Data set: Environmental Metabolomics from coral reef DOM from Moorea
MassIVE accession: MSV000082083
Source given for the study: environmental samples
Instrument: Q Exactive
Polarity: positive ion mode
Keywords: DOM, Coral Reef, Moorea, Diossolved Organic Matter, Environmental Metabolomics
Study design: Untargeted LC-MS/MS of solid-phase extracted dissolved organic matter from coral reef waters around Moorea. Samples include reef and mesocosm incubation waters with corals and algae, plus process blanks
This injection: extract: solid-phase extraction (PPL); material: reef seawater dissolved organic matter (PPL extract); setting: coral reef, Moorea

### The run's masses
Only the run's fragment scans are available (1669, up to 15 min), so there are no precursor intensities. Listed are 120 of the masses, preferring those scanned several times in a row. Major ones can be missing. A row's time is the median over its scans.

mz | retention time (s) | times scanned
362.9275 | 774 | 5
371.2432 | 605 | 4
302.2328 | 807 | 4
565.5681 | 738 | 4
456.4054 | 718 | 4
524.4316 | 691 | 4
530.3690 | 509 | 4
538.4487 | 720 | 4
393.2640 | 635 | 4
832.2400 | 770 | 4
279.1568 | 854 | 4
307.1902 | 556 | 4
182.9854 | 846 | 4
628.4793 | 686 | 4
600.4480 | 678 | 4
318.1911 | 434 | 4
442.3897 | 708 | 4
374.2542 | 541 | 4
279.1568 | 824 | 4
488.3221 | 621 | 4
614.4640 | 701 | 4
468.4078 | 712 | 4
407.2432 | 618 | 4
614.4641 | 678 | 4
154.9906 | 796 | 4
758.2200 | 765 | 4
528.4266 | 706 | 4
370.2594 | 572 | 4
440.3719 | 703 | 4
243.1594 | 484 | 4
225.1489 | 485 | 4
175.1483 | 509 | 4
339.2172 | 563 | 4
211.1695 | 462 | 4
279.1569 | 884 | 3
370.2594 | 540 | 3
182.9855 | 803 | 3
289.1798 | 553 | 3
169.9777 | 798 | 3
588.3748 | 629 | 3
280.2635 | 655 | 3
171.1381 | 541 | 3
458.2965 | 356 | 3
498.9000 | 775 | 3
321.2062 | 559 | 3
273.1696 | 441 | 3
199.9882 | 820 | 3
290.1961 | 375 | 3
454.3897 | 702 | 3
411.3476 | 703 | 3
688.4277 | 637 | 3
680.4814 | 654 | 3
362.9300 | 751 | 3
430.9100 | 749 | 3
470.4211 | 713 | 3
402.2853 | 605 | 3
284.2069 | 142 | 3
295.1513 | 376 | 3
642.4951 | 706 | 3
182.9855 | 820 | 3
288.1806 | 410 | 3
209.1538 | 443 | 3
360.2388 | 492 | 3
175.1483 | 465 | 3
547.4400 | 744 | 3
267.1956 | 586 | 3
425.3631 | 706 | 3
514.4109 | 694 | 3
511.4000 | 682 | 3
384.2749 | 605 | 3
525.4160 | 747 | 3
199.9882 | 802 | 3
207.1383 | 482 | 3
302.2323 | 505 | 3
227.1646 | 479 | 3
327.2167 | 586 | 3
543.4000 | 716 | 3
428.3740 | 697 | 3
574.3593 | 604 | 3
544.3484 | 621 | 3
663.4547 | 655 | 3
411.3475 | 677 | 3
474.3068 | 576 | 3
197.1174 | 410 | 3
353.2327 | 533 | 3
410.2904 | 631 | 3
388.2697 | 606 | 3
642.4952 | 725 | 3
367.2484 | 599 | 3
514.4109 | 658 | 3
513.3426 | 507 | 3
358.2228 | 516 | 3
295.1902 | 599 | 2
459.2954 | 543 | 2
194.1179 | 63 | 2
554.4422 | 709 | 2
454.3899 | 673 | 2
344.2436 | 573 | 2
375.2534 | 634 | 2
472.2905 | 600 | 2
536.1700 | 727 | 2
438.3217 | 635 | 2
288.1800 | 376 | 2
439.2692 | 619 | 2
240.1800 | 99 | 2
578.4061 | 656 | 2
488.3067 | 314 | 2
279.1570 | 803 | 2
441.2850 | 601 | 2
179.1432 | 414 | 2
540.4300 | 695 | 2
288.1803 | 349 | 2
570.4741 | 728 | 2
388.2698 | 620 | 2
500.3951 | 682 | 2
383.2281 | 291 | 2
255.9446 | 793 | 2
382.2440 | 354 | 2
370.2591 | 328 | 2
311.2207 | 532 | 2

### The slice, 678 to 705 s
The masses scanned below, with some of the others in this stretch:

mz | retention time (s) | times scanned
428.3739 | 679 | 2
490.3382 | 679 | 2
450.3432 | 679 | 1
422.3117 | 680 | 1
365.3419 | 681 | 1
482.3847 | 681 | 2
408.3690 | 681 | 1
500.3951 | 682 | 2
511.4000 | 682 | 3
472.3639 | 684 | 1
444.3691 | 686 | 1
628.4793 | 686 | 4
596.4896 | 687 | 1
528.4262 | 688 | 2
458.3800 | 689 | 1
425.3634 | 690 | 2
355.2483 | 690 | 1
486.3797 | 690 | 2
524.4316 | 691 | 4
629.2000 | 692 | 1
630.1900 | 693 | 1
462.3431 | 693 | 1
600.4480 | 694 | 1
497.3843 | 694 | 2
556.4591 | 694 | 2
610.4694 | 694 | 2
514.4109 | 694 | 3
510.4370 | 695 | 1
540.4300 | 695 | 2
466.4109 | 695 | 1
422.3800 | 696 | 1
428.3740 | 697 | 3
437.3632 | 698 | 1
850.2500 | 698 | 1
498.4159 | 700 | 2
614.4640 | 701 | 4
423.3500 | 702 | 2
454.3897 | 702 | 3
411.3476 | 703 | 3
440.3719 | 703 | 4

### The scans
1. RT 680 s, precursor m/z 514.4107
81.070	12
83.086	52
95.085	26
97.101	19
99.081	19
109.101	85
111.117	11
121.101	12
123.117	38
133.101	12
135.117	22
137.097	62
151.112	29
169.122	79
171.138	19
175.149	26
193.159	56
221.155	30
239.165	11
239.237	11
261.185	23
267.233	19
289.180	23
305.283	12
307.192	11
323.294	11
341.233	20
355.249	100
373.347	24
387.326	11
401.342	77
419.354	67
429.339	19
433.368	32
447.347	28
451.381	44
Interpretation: C29H56NO6+; most likely C29H52O6 as [M+NH4]+. No structure assigned. Confidence 0.94.
Assigned peaks:
- 81.070 C6H9+
- 83.086 C6H11+
- 95.085 C7H11+
- 97.101 C7H13+
- 99.081 C6H11O+
- 109.101 C8H13+
- 111.117 C8H15+
- 133.101 C10H13+
- 137.097 C9H13O+
- 169.122 C10H17O2+
- 171.138 C10H19O2+
- 175.149 C13H19+
- 193.159 C13H21O+
- 221.155 C14H21O2+
- 239.165 C14H23O3+
- 239.237 C16H31O+
- 261.185 C17H25O2+
- 267.233 C17H31O2+
- 305.283 C21H37O+
- 323.294 C21H39O2+ loss of C8H17NO4
- 341.233 C19H33O5+ loss of C10H23NO
- 355.249 C20H35O5+ loss of C9H21NO
- 373.347 C26H45O+
- 387.326 C26H43O2+
- 401.342 C27H45O2+
- 419.354 C27H47O3+
- 429.339 C28H45O3+
- 433.368 C28H49O3+
- 447.347 C28H47O4+

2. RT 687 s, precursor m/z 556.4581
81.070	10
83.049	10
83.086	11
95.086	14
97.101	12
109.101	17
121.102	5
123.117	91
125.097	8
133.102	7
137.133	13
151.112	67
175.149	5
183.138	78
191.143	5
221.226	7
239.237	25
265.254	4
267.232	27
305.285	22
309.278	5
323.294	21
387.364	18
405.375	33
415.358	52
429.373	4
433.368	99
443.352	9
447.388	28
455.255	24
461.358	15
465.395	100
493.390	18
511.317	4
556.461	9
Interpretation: Best ion formula, uncertain: C32H62NO6+. Confidence 0.54.
Assigned peaks:
- 81.070 C6H9+
- 83.049 C5H7O+
- 83.086 C6H11+
- 95.086 C7H11+
- 97.101 C7H13+
- 109.101 C8H13+
- 125.097 C8H13O+
- 133.102 C10H13+
- 137.133 C10H17+
- 175.149 C13H19+
- 183.138 C11H19O2+
- 191.143 C13H19O+
- 221.226 C16H29+
- 239.237 C16H31O+
- 265.254 C18H33O+
- 267.232 C17H31O2+
- 305.285 C21H37O+
- 309.278 C20H37O2+
- 323.294 C21H39O2+
- 405.375 C27H49O2+ loss of C5H13NO4
- 429.373 C29H49O2+
- 443.352 C29H47O3+
- 465.395 C29H53O4+ loss of C3H9NO2
- 493.390 C30H53O5+
- 556.461 C32H62NO6+ precursor

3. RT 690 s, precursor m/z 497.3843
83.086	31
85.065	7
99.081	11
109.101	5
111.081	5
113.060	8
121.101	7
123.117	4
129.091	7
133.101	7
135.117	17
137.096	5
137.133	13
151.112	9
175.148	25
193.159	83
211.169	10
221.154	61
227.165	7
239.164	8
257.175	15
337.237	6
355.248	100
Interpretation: Comes out with scan 1, and together they fit one molecule, C29H52O6, as [M+NH4]+ there and [M+H]+ here. The ion is then C29H53O6+.
Assigned peaks:
- 83.086 C6H11+
- 85.065 C5H9O+
- 99.081 C6H11O+
- 109.101 C8H13+
- 111.081 C7H11O+
- 113.060 C6H9O2+
- 129.091 C7H13O2+
- 133.101 C10H13+
- 137.096 C9H13O+
- 137.133 C10H17+
- 175.148 C13H19+
- 193.159 C13H21O+
- 211.169 C13H23O2+
- 221.154 C14H21O2+
- 227.165 C13H23O3+
- 239.164 C14H23O3+
- 257.175 C14H25O4+
- 337.237 C20H33O4+ loss of C9H20O2
- 355.248 C20H35O5+ loss of C9H18O

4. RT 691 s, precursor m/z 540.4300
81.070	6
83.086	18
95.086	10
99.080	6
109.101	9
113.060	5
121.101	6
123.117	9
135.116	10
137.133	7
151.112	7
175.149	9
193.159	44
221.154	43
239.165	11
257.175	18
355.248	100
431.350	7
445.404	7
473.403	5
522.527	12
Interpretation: Fragments with one fitting formula: 137.133 C10H17+, 113.060 C6H9O2+, 109.101 C8H13+, 99.080 C6H11O+, 95.086 C7H11+, 83.086 C6H11+, 81.070 C6H9+.

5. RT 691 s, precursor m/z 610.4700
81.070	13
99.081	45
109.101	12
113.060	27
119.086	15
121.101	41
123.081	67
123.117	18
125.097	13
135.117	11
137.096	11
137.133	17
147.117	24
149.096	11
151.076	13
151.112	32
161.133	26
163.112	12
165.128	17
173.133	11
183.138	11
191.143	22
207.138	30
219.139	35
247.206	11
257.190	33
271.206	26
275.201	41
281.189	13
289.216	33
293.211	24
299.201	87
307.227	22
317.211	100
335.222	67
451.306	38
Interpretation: Best ion formula, uncertain: C35H64NO7+. Confidence 0.52.
Assigned peaks:
- 81.070 C6H9+
- 99.081 C6H11O+
- 109.101 C8H13+
- 113.060 C6H9O2+
- 119.086 C9H11+
- 123.081 C8H11O+
- 125.097 C8H13O+
- 137.096 C9H13O+
- 137.133 C10H17+
- 147.117 C11H15+
- 149.096 C10H13O+
- 151.076 C9H11O2+
- 161.133 C12H17+
- 163.112 C11H15O+
- 165.128 C11H17O+
- 173.133 C13H17+
- 183.138 C11H19O2+
- 191.143 C13H19O+
- 207.138 C13H19O2+
- 219.139 C14H19O2+
- 247.206 C17H27O+
- 257.190 C18H25O+
- 271.206 C19H27O+
- 275.201 C18H27O2+
- 281.189 C20H25O+
- 289.216 C19H29O2+
- 293.211 C18H29O3+
- 299.201 C20H27O2+
- 307.227 C19H31O3+
- 317.211 C20H29O3+
- 335.222 C20H31O4+
- 451.306 C26H43O6+ loss of C9H21NO

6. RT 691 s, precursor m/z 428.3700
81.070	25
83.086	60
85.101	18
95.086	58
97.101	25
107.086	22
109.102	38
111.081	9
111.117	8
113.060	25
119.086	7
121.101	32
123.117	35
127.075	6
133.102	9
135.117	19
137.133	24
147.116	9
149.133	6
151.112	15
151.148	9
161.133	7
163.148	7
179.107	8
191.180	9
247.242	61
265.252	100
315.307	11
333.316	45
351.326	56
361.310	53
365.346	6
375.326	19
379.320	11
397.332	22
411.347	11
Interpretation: Fragments with one fitting formula: 163.148 C12H19+, 161.133 C12H17+, 151.148 C11H19+, 149.133 C11H17+, 147.116 C11H15+, 137.133 C10H17+, 133.102 C10H13+, 127.075 C7H11O2+, 119.086 C9H11+, 113.060 C6H9O2+, 111.117 C8H15+, 111.081 C7H11O+, 109.102 C8H13+, 107.086 C8H11+, 97.101 C7H13+, 95.086 C7H11+, 85.101 C6H13+, 83.086 C6H11+, 81.070 C6H9+.

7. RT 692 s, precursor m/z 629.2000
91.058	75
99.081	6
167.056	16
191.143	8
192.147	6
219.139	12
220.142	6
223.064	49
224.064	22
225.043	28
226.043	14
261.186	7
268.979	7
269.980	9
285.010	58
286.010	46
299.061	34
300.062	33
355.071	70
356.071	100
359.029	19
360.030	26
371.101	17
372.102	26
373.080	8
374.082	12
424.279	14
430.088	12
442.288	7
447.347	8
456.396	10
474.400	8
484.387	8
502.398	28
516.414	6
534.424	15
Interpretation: Fragments with one fitting formula: 99.081 C6H11O+.

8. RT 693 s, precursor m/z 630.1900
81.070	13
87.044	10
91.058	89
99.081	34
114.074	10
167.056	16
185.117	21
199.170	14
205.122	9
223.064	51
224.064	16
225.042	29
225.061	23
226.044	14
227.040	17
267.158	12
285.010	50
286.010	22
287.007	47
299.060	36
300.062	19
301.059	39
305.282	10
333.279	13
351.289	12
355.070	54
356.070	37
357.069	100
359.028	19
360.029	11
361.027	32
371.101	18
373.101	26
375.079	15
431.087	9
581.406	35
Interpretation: Fragments with one fitting formula: 99.081 C6H11O+, 87.044 C4H7O2+, 81.070 C6H9+.

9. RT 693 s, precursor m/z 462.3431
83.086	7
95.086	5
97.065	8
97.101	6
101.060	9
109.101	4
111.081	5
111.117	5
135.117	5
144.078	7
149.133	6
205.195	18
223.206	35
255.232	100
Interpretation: C24H48NO7+; most likely C24H44O7 as [M+NH4]+. No structure assigned. Confidence 0.86.
Assigned peaks:
- 83.086 C6H11+
- 95.086 C7H11+
- 97.065 C6H9O+
- 97.101 C7H13+
- 101.060 C5H9O2+
- 109.101 C8H13+
- 111.081 C7H11O+
- 111.117 C8H15+
- 149.133 C11H17+
- 205.195 C15H25+
- 223.206 C15H27O+
- 255.232 C16H31O2+

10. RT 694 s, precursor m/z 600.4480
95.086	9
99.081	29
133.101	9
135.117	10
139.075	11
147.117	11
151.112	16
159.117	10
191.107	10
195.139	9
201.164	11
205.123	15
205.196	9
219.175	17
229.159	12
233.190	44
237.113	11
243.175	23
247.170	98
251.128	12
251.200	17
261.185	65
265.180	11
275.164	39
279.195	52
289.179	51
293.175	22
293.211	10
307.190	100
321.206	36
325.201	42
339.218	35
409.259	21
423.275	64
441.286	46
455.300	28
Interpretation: C33H62NO8+; most likely C33H58O8 as [M+NH4]+. No structure assigned. Confidence 0.82.
Assigned peaks:
- 95.086 C7H11+
- 99.081 C6H11O+
- 133.101 C10H13+
- 139.075 C8H11O2+
- 147.117 C11H15+
- 159.117 C12H15+
- 191.107 C12H15O2+
- 195.139 C12H19O2+
- 201.164 C15H21+
- 205.123 C13H17O2+
- 205.196 C15H25+
- 219.175 C15H23O+
- 229.159 C16H21O+
- 233.190 C16H25O+
- 237.113 C13H17O4+
- 243.175 C17H23O+
- 247.170 C16H23O2+
- 251.128 C14H19O4+
- 251.200 C16H27O2+
- 261.185 C17H25O2+
- 265.180 C16H25O3+
- 275.164 C17H23O3+
- 279.195 C17H27O3+
- 289.179 C18H25O3+
- 293.175 C17H25O4+
- 293.211 C18H29O3+
- 307.190 C18H27O4+
- 321.206 C19H29O4+
- 325.201 C18H29O5+
- 339.218 C19H31O5+
- 441.286 C24H41O7+ loss of C9H21NO
- 455.300 C25H43O7+ loss of C8H19NO

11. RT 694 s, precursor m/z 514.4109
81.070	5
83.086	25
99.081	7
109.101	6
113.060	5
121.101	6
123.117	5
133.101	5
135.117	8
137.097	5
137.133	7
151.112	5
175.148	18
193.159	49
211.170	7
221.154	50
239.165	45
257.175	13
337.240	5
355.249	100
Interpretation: C29H56NO6+; most likely C29H52O6 as [M+NH4]+. No structure assigned. Confidence 0.89.
Assigned peaks:
- 81.070 C6H9+
- 83.086 C6H11+
- 99.081 C6H11O+
- 109.101 C8H13+
- 113.060 C6H9O2+
- 133.101 C10H13+
- 137.097 C9H13O+
- 137.133 C10H17+
- 175.148 C13H19+
- 193.159 C13H21O+
- 211.170 C13H23O2+
- 221.154 C14H21O2+
- 239.165 C14H23O3+
- 257.175 C14H25O4+
- 355.249 C20H35O5+ loss of C9H21NO

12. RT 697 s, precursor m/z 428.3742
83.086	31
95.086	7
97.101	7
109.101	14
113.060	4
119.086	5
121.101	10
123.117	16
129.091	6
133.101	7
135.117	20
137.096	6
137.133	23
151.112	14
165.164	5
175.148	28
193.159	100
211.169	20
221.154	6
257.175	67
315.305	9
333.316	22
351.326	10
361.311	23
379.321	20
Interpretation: The ion is C25H50NO4+. Confidence 1.00.
Assigned peaks:
- 83.086 C6H11+
- 95.086 C7H11+
- 97.101 C7H13+
- 109.101 C8H13+
- 113.060 C6H9O2+
- 119.086 C9H11+
- 129.091 C7H13O2+
- 133.101 C10H13+
- 137.096 C9H13O+
- 137.133 C10H17+
- 165.164 C12H21+
- 175.148 C13H19+
- 193.159 C13H21O+
- 211.169 C13H23O2+
- 221.154 C14H21O2+
- 257.175 C14H25O4+ loss of C11H25N
- 315.305 C23H39+
- 333.316 C23H41O+
- 351.326 C23H43O2+ loss of C2H7NO2
- 361.311 C24H41O2+
- 379.321 C24H43O3+

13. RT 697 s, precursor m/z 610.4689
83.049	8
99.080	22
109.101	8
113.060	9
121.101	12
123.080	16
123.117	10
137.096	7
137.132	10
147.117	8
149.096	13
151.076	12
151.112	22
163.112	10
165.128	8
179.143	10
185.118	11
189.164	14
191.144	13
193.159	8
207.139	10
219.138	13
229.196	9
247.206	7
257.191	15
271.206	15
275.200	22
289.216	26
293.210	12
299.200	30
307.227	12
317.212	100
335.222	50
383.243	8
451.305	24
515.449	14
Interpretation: Best ion formula, uncertain: C35H64NO7+. Confidence 0.52.
Assigned peaks:
- 83.049 C5H7O+
- 99.080 C6H11O+
- 109.101 C8H13+
- 113.060 C6H9O2+
- 123.080 C8H11O+
- 137.096 C9H13O+
- 137.132 C10H17+
- 147.117 C11H15+
- 149.096 C10H13O+
- 151.076 C9H11O2+
- 163.112 C11H15O+
- 165.128 C11H17O+
- 179.143 C12H19O+
- 185.118 C10H17O3+
- 189.164 C14H21+
- 191.144 C13H19O+
- 193.159 C13H21O+
- 207.139 C13H19O2+
- 219.138 C14H19O2+
- 229.196 C17H25+
- 247.206 C17H27O+
- 257.191 C18H25O+
- 271.206 C19H27O+
- 275.200 C18H27O2+
- 289.216 C19H29O2+
- 299.200 C20H27O2+
- 307.227 C19H31O3+
- 317.212 C20H29O3+
- 335.222 C20H31O4+
- 383.243 C21H35O6+
- 451.305 C26H43O6+ loss of C9H21NO

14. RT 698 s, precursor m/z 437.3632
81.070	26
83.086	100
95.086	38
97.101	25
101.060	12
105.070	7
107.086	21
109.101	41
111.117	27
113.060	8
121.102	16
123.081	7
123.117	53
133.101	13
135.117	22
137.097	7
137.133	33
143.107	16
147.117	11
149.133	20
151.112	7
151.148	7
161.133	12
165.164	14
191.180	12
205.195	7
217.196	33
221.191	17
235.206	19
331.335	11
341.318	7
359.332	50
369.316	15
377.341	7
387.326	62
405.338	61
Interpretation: The ion is C27H49O4+. Confidence 0.96.
Assigned peaks:
- 81.070 C6H9+
- 83.086 C6H11+
- 95.086 C7H11+
- 97.101 C7H13+
- 101.060 C5H9O2+
- 105.070 C8H9+
- 107.086 C8H11+
- 109.101 C8H13+
- 111.117 C8H15+
- 113.060 C6H9O2+
- 123.081 C8H11O+
- 133.101 C10H13+
- 137.097 C9H13O+
- 137.133 C10H17+
- 143.107 C8H15O2+
- 147.117 C11H15+
- 149.133 C11H17+
- 151.148 C11H19+
- 161.133 C12H17+
- 165.164 C12H21+
- 191.180 C14H23+
- 205.195 C15H25+
- 217.196 C16H25+
- 221.191 C15H25O+
- 235.206 C16H27O+
- 359.332 C25H43O+ loss of C2H6O3
- 369.316 C26H41O+
- 377.341 C25H45O2+ loss of C2H4O2
- 387.326 C26H43O2+
- 405.338 C26H45O3+ loss of CH4O

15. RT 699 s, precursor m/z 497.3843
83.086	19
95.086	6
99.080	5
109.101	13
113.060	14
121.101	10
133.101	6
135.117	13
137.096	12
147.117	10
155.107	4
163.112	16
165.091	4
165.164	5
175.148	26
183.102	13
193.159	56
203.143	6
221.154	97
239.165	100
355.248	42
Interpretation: This mass peaks at the same time as that of scan 1, and together they fit one molecule, C29H52O6, as [M+NH4]+ there and [M+H]+ here. That would make the ion C29H53O6+.
Assigned peaks:
- 83.086 C6H11+
- 95.086 C7H11+
- 99.080 C6H11O+
- 109.101 C8H13+
- 113.060 C6H9O2+
- 133.101 C10H13+
- 137.096 C9H13O+
- 147.117 C11H15+
- 155.107 C9H15O2+
- 163.112 C11H15O+
- 165.091 C10H13O2+
- 165.164 C12H21+
- 175.148 C13H19+
- 183.102 C10H15O3+
- 193.159 C13H21O+
- 203.143 C14H19O+
- 221.154 C14H21O2+
- 239.165 C14H23O3+
- 355.248 C20H35O5+ loss of C9H18O

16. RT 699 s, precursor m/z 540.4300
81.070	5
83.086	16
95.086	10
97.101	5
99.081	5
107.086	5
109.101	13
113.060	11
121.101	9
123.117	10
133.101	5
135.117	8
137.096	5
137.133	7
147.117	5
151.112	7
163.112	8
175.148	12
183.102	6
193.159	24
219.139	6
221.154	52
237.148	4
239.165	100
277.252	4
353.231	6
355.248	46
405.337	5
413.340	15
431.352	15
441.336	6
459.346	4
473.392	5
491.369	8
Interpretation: Fragments with one fitting formula: 163.112 C11H15O+, 137.133 C10H17+, 137.096 C9H13O+, 133.101 C10H13+, 113.060 C6H9O2+, 109.101 C8H13+, 107.086 C8H11+, 97.101 C7H13+, 95.086 C7H11+, 83.086 C6H11+.

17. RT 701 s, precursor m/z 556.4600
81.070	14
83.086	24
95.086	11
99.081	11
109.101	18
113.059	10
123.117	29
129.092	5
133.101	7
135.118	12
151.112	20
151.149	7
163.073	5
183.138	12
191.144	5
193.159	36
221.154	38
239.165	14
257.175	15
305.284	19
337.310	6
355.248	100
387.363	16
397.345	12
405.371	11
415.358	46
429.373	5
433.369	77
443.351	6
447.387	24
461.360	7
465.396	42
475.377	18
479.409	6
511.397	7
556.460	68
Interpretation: Losses from the precursor: C3H9NO2 to 465.396. Fragments with one fitting formula: 151.149 C11H19+, 133.101 C10H13+, 129.092 C7H13O2+, 109.101 C8H13+, 99.081 C6H11O+, 95.086 C7H11+, 83.086 C6H11+, 81.070 C6H9+.

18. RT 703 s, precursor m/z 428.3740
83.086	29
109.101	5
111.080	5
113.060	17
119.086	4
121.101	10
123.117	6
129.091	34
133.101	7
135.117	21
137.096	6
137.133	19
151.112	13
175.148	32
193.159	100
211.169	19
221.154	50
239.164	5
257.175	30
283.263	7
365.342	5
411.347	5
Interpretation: The ion is C25H50NO4+. Confidence 1.00.
Assigned peaks:
- 83.086 C6H11+
- 109.101 C8H13+
- 111.080 C7H11O+
- 113.060 C6H9O2+
- 119.086 C9H11+
- 129.091 C7H13O2+
- 133.101 C10H13+
- 137.096 C9H13O+
- 137.133 C10H17+
- 175.148 C13H19+
- 193.159 C13H21O+
- 211.169 C13H23O2+
- 221.154 C14H21O2+
- 257.175 C14H25O4+ loss of C11H25N
- 283.263 C18H35O2+ loss of C7H15NO2
- 365.342 C24H45O2+ loss of CH5NO2
- 411.347 C25H47O4+ loss of NH3

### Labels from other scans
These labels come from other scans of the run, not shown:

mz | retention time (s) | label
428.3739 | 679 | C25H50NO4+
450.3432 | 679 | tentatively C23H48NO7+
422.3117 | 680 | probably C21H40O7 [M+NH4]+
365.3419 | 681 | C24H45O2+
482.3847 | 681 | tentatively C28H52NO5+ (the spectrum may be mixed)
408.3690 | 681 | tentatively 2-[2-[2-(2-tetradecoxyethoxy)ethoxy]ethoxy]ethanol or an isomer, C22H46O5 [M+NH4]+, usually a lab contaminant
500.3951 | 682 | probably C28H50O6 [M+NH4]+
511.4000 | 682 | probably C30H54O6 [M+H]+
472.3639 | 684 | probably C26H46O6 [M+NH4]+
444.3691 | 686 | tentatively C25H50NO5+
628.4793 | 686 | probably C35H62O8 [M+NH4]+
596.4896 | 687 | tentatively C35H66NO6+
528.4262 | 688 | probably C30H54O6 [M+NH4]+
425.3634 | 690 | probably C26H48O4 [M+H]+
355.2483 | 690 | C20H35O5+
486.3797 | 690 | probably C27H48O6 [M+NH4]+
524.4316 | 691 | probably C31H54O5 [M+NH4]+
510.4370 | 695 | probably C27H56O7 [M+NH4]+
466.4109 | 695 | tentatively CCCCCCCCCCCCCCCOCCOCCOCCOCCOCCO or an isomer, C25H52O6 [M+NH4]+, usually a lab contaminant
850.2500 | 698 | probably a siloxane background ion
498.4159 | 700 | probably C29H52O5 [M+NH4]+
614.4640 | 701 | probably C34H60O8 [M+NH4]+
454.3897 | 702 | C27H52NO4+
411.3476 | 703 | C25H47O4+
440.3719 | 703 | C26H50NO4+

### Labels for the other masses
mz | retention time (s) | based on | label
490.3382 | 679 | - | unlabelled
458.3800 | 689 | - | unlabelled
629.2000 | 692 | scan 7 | unlabelled
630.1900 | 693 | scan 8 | unlabelled
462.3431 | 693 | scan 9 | probably C24H44O7 [M+NH4]+
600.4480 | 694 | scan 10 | probably C33H58O8 [M+NH4]+
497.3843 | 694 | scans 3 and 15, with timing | probably [M+H]+ of the molecule that gives 514.4109 (C29H52O6)
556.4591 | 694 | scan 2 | tentatively C32H62NO6+
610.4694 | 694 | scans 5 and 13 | tentatively C35H64NO7+
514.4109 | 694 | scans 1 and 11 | probably C29H52O6 [M+NH4]+
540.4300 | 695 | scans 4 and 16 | unlabelled
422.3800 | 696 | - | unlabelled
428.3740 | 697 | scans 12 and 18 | C25H50NO4+
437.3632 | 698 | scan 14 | C27H49O4+
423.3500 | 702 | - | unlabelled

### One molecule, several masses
- At 694 s, 2 masses probably come from one molecule, C29H52O6: 514.4109 [M+NH4]+ and 497.3843 [M+H]+.